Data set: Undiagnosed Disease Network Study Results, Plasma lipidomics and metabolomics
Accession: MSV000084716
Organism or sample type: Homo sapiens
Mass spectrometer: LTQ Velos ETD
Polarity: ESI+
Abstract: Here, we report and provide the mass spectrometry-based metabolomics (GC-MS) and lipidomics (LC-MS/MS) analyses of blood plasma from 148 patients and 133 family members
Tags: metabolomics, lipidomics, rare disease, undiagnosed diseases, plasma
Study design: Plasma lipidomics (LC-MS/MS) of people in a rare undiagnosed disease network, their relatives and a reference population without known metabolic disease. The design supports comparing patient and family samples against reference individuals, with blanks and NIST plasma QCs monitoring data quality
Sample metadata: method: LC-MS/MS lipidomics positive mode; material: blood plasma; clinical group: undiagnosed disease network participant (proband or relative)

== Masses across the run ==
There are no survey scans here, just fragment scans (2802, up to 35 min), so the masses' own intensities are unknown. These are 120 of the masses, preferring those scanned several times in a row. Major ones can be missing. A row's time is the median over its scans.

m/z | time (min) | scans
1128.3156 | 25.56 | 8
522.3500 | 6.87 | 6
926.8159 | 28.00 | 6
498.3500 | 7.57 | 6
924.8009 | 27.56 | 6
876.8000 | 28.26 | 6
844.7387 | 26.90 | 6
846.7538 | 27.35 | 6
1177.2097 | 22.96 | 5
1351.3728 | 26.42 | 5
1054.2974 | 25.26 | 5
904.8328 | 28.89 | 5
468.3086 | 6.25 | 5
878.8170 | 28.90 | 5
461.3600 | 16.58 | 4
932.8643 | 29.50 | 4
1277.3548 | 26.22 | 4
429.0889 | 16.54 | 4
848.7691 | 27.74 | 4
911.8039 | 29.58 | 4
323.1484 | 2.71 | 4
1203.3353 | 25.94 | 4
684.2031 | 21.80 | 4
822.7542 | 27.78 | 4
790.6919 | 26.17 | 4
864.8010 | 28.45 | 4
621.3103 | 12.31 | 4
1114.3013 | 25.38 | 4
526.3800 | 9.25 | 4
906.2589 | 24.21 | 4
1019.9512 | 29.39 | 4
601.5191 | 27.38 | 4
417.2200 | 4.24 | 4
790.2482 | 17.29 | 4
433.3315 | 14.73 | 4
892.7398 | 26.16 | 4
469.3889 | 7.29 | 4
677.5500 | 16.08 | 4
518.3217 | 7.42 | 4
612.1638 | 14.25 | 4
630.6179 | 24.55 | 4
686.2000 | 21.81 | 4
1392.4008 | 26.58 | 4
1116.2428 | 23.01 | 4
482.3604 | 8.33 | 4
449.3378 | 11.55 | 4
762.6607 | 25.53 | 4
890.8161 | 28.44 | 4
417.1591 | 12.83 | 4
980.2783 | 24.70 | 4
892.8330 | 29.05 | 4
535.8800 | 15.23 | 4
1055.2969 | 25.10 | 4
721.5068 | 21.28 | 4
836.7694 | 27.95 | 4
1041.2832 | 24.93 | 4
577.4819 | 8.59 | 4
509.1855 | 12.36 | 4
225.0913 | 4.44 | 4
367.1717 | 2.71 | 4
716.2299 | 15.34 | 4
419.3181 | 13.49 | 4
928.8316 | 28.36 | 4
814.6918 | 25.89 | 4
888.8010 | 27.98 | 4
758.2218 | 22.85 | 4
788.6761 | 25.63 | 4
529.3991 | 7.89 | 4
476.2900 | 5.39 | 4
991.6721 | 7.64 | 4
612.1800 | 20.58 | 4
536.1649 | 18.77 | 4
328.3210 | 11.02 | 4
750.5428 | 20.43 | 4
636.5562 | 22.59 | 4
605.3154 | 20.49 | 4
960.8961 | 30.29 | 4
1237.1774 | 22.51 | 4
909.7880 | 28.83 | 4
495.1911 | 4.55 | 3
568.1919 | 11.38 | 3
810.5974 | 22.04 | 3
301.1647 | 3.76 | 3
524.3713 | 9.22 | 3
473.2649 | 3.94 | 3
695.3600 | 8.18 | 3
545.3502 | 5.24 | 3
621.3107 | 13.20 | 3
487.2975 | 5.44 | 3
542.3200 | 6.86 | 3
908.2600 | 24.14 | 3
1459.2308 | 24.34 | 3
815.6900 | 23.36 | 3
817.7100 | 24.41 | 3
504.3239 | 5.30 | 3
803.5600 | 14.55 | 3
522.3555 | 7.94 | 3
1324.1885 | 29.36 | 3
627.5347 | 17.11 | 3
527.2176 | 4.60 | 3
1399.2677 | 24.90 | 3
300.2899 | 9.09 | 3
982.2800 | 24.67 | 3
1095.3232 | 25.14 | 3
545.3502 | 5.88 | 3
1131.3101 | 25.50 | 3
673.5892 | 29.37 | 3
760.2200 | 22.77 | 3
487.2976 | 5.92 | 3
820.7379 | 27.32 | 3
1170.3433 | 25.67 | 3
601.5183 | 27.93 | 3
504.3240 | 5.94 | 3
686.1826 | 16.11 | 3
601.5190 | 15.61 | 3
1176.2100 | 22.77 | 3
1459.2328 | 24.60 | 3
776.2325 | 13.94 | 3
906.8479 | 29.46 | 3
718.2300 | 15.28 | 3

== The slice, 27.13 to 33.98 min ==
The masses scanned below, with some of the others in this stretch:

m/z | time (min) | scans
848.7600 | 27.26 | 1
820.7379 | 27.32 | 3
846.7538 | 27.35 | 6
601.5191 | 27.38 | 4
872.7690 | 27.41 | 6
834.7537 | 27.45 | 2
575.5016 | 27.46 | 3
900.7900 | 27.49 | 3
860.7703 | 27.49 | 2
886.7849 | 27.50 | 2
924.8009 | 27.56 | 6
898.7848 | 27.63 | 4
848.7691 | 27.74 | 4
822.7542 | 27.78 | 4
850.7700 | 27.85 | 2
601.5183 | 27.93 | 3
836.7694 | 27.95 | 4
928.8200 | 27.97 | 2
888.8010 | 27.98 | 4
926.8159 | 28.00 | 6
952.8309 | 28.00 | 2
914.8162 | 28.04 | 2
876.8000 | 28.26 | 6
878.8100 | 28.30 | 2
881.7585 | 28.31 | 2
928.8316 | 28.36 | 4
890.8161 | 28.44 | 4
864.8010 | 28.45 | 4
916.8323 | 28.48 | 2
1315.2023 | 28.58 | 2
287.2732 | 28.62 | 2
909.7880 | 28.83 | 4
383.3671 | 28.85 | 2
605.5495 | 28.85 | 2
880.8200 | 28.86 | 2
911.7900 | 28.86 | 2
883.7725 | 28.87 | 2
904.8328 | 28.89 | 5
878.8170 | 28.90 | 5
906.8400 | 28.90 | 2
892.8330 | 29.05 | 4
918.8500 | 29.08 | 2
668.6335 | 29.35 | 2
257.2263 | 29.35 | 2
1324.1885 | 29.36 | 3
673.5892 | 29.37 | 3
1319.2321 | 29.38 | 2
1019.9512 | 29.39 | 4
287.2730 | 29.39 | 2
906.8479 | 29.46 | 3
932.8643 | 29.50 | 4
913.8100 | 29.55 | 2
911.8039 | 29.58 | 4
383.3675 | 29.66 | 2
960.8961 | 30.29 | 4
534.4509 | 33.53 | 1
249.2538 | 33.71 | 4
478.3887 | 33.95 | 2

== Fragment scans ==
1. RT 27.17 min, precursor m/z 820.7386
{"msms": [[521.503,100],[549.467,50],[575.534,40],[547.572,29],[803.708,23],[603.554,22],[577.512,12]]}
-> Best ion formula, uncertain: C51H98NO6+.

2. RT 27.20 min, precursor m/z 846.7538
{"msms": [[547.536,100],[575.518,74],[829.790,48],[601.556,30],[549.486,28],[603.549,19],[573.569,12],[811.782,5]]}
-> Best ion formula, uncertain: C53H100NO6+.

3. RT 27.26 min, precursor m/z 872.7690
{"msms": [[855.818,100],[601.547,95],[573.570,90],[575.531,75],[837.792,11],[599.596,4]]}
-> Best ion formula, uncertain: C55H102NO6+.

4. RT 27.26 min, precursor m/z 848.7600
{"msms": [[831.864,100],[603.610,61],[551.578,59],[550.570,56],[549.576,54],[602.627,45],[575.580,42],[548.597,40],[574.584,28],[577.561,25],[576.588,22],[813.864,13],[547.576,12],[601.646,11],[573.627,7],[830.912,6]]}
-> Best ion formula, uncertain: C53H100NO6+. What was isolated is the M+2 isotope of that ion.

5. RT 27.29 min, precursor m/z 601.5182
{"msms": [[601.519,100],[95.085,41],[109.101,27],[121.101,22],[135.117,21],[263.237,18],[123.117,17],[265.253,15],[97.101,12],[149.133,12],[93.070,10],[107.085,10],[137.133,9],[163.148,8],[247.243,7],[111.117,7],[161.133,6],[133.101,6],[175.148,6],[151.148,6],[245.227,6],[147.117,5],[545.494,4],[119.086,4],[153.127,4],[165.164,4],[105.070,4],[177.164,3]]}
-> Best ion formula, uncertain: C39H69O4+.
Annotated peaks: 601.519: C39H69O4+ (precursor); 545.494: C36H65O3+ (loss of C3H4O); 265.253: C18H33O+; 263.237: C18H31O+; 247.243: C18H31+; 245.227: C18H29+; 177.164: C13H21+; 175.148: C13H19+; 165.164: C12H21+; 163.148: C12H19+; 161.133: C12H17+; 153.127: C10H17O+; 151.148: C11H19+; 149.133: C11H17+; 147.117: C11H15+; 137.133: C10H17+; 135.117: C10H15+; 133.101: C10H13+; 123.117: C9H15+; 121.101: C9H13+; 119.086: C9H11+; 111.117: C8H15+; 109.101: C8H13+; 107.085: C8H11+; 105.070: C8H9+; 97.101: C7H13+; 95.085: C7H11+; 93.070: C7H9+

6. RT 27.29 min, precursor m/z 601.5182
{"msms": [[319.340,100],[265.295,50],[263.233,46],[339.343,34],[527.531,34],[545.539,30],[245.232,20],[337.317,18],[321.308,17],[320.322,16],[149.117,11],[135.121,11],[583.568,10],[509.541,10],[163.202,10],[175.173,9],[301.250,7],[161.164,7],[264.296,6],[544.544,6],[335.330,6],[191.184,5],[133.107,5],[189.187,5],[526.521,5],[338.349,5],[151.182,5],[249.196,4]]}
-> Best ion formula, uncertain: C39H69O4+.

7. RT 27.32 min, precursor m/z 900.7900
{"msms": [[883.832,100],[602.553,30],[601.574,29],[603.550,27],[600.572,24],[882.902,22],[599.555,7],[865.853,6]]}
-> Best ion formula, uncertain: C57H104NO6+. What was isolated is the M+2 isotope of that ion.

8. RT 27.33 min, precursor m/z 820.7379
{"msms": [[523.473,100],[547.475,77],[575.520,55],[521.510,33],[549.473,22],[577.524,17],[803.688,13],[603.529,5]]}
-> C51H98NO6+; most likely C51H94O6 as [M+NH4]+. No structure assigned.

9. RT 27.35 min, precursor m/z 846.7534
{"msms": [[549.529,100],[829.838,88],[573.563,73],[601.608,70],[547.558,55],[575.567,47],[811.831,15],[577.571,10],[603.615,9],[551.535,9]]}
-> Best ion formula, uncertain: C53H100NO6+.

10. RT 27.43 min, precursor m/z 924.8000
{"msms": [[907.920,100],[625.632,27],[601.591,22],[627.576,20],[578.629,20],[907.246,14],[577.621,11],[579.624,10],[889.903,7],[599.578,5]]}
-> Best ion formula, uncertain: C59H106NO6+. Some main peaks are unassigned, so the spectrum may be mixed.

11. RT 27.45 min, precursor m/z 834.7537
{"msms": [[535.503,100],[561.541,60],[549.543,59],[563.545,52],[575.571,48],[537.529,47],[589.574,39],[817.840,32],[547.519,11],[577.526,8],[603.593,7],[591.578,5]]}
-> Best ion formula, uncertain: C52H100NO6+.

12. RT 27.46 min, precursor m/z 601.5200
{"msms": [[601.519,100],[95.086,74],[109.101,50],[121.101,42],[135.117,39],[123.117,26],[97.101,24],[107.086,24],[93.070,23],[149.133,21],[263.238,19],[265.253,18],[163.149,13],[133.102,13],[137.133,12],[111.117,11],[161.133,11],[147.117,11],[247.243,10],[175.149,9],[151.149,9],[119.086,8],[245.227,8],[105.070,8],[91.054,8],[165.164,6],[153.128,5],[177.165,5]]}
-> C39H69O4+; most likely C39H70O5 as [M+H-H2O]+. No structure assigned.
Annotated peaks: 601.519: C39H69O4+ (precursor); 265.253: C18H33O+; 263.238: C18H31O+; 247.243: C18H31+; 245.227: C18H29+; 177.165: C13H21+; 175.149: C13H19+; 165.164: C12H21+; 163.149: C12H19+; 161.133: C12H17+; 153.128: C10H17O+; 151.149: C11H19+; 149.133: C11H17+; 147.117: C11H15+; 137.133: C10H17+; 135.117: C10H15+; 133.102: C10H13+; 123.117: C9H15+; 121.101: C9H13+; 119.086: C9H11+; 111.117: C8H15+; 109.101: C8H13+; 107.086: C8H11+; 105.070: C8H9+; 97.101: C7H13+; 95.086: C7H11+; 93.070: C7H9+; 91.054: C7H7+

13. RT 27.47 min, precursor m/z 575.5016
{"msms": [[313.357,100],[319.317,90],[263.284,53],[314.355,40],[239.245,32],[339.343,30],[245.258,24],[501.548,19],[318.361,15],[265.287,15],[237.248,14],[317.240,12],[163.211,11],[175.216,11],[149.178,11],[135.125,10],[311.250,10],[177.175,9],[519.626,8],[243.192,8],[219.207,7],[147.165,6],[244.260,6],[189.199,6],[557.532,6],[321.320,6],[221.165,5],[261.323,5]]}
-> Ion formula C37H67O4+; adduct and structure open. A better scan would help confirm this.

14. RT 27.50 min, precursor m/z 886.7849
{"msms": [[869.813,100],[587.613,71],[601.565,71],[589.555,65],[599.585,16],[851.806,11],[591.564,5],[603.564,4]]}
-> Best ion formula, uncertain: C56H104NO6+.
Annotated peaks: 589.555: C39H73O3+; 587.613: C41H79O+

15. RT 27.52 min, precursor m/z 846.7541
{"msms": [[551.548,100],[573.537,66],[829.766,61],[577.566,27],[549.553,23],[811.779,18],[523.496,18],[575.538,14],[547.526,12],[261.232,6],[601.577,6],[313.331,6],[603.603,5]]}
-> Ion formula C53H100NO6+; adduct and structure open. A better scan would help confirm this.

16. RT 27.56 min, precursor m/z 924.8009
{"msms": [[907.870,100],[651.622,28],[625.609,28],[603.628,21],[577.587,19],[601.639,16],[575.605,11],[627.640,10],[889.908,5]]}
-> Best ion formula, uncertain: C59H106NO6+. A better scan would help confirm this.

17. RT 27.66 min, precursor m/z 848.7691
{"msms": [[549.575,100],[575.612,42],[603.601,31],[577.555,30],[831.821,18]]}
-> Best ion formula, uncertain: C53H102NO6+. A better scan would help confirm this. Some main peaks are unassigned, so the spectrum may be mixed.

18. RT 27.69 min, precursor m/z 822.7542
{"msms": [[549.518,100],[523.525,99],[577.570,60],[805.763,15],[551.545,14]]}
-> Best ion formula, uncertain: C51H100NO6+. A better scan would help confirm this.

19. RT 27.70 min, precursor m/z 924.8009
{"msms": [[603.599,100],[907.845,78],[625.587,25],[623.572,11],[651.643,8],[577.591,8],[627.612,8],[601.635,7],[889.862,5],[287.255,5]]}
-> Best ion formula, uncertain: C59H106NO6+.

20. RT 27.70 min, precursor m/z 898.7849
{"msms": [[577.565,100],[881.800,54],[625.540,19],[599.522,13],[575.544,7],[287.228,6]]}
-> Best ion formula, uncertain: C57H104NO6+.

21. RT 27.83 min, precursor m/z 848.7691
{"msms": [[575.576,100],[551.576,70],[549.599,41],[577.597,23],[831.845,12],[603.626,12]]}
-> C53H102NO6+; most likely C53H98O6 as [M+NH4]+. No structure assigned. Class: Glycerolipids. A better scan would help confirm this.
Annotated peaks: 575.576: C39H75O2+; 551.576: C37H75O2+; 549.599: C38H77O+

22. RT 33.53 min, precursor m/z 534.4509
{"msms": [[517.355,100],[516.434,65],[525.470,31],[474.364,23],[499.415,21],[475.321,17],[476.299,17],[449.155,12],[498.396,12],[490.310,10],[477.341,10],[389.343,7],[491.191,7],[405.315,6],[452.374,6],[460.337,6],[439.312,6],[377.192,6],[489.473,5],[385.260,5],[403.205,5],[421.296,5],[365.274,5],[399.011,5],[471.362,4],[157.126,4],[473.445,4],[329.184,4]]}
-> Best ion formula, uncertain: C33H60NO4+.

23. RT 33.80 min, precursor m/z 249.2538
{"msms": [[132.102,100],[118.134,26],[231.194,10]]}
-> Formula: undetermined. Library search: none.

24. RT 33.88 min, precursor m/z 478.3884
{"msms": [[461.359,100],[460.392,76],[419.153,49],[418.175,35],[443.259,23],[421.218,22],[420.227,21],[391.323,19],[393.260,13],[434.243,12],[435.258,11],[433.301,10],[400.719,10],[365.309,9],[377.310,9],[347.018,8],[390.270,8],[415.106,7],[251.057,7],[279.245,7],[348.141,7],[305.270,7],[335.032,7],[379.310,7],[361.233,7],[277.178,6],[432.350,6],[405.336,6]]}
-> Best ion formula, uncertain: C29H52NO4+.

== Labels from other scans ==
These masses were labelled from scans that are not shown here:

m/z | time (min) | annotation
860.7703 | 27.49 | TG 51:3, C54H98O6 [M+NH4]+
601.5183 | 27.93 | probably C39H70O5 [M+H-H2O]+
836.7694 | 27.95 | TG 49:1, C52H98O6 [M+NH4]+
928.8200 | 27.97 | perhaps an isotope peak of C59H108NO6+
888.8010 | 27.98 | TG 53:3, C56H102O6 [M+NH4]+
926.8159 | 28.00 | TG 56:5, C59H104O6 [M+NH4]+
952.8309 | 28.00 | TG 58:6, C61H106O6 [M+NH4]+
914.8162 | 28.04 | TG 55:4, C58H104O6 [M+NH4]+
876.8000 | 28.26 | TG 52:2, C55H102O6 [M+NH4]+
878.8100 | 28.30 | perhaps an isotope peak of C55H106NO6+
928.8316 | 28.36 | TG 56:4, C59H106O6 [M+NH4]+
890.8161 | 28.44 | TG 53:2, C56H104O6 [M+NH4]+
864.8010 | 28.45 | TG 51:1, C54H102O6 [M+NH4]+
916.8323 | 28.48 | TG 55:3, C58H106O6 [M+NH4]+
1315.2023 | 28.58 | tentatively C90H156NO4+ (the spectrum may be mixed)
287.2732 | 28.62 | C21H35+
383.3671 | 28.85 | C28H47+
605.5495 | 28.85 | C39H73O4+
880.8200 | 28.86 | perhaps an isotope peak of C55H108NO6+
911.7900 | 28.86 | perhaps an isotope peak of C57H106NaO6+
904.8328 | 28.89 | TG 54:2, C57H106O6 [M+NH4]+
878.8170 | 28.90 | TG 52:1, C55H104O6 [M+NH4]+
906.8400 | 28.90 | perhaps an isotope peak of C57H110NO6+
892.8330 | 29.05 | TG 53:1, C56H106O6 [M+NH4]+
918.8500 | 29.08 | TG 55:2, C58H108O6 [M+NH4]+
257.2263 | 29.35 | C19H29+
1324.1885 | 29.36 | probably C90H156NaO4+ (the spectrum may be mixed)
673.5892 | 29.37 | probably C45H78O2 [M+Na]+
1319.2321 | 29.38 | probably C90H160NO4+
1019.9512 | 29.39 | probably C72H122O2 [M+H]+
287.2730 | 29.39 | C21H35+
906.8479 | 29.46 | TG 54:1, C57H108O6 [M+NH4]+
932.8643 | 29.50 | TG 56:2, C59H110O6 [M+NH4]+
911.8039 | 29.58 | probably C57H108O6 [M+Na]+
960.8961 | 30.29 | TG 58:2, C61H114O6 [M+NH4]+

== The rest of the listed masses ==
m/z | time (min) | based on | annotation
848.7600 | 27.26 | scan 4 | perhaps an isotope peak of C53H100NO6+
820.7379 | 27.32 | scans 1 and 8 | probably C51H94O6 [M+NH4]+
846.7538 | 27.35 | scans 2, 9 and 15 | tentatively C53H100NO6+
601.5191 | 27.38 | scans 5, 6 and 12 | probably C39H70O5 [M+H-H2O]+
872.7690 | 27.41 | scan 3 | tentatively C55H102NO6+
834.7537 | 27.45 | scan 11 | tentatively C52H100NO6+
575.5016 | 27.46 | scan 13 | probably C37H67O4+
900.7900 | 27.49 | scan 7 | perhaps an isotope peak of C57H104NO6+
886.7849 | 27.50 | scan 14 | tentatively C56H104NO6+
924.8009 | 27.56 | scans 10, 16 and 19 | tentatively C59H106NO6+ (the spectrum may be mixed)
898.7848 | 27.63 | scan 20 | tentatively C57H104NO6+
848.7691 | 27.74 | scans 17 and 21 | probably C53H98O6 [M+NH4]+
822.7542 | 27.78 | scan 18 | tentatively C51H100NO6+
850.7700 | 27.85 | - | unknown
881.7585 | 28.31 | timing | probably [M+Na]+ of the molecule that gives 876.8000 (TG 52:2)
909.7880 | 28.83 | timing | probably [M+Na]+ of the molecule that gives 904.8328 (TG 54:2)
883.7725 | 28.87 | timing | probably [M+Na]+ of the molecule that gives 878.8170 (TG 52:1)
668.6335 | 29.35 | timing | probably [M+NH4]+ of the molecule that gives 673.5892 (C45H78O2)
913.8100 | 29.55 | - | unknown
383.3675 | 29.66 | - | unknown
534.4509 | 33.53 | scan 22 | tentatively C33H60NO4+
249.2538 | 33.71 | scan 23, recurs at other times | unknown (perhaps background, or a peak's tail)
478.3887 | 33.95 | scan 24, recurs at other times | tentatively C29H52NO4+ (perhaps background, or a peak's tail)

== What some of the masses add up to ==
- At 28.26 min, 2 masses probably come from one molecule, TG 52:2 (C55H102O6): 876.8000 [M+NH4]+ and 881.7585 [M+Na]+.
- At 28.89 min, 2 masses probably come from one molecule, TG 54:2 (C57H106O6): 904.8328 [M+NH4]+ and 909.7880 [M+Na]+.
- At 28.90 min, 2 masses probably come from one molecule, TG 52:1 (C55H104O6): 878.8170 [M+NH4]+ and 883.7725 [M+Na]+.
- At 29.37 min, 2 masses probably come from one molecule, C45H78O2: 673.5892 [M+Na]+ and 668.6335 [M+NH4]+.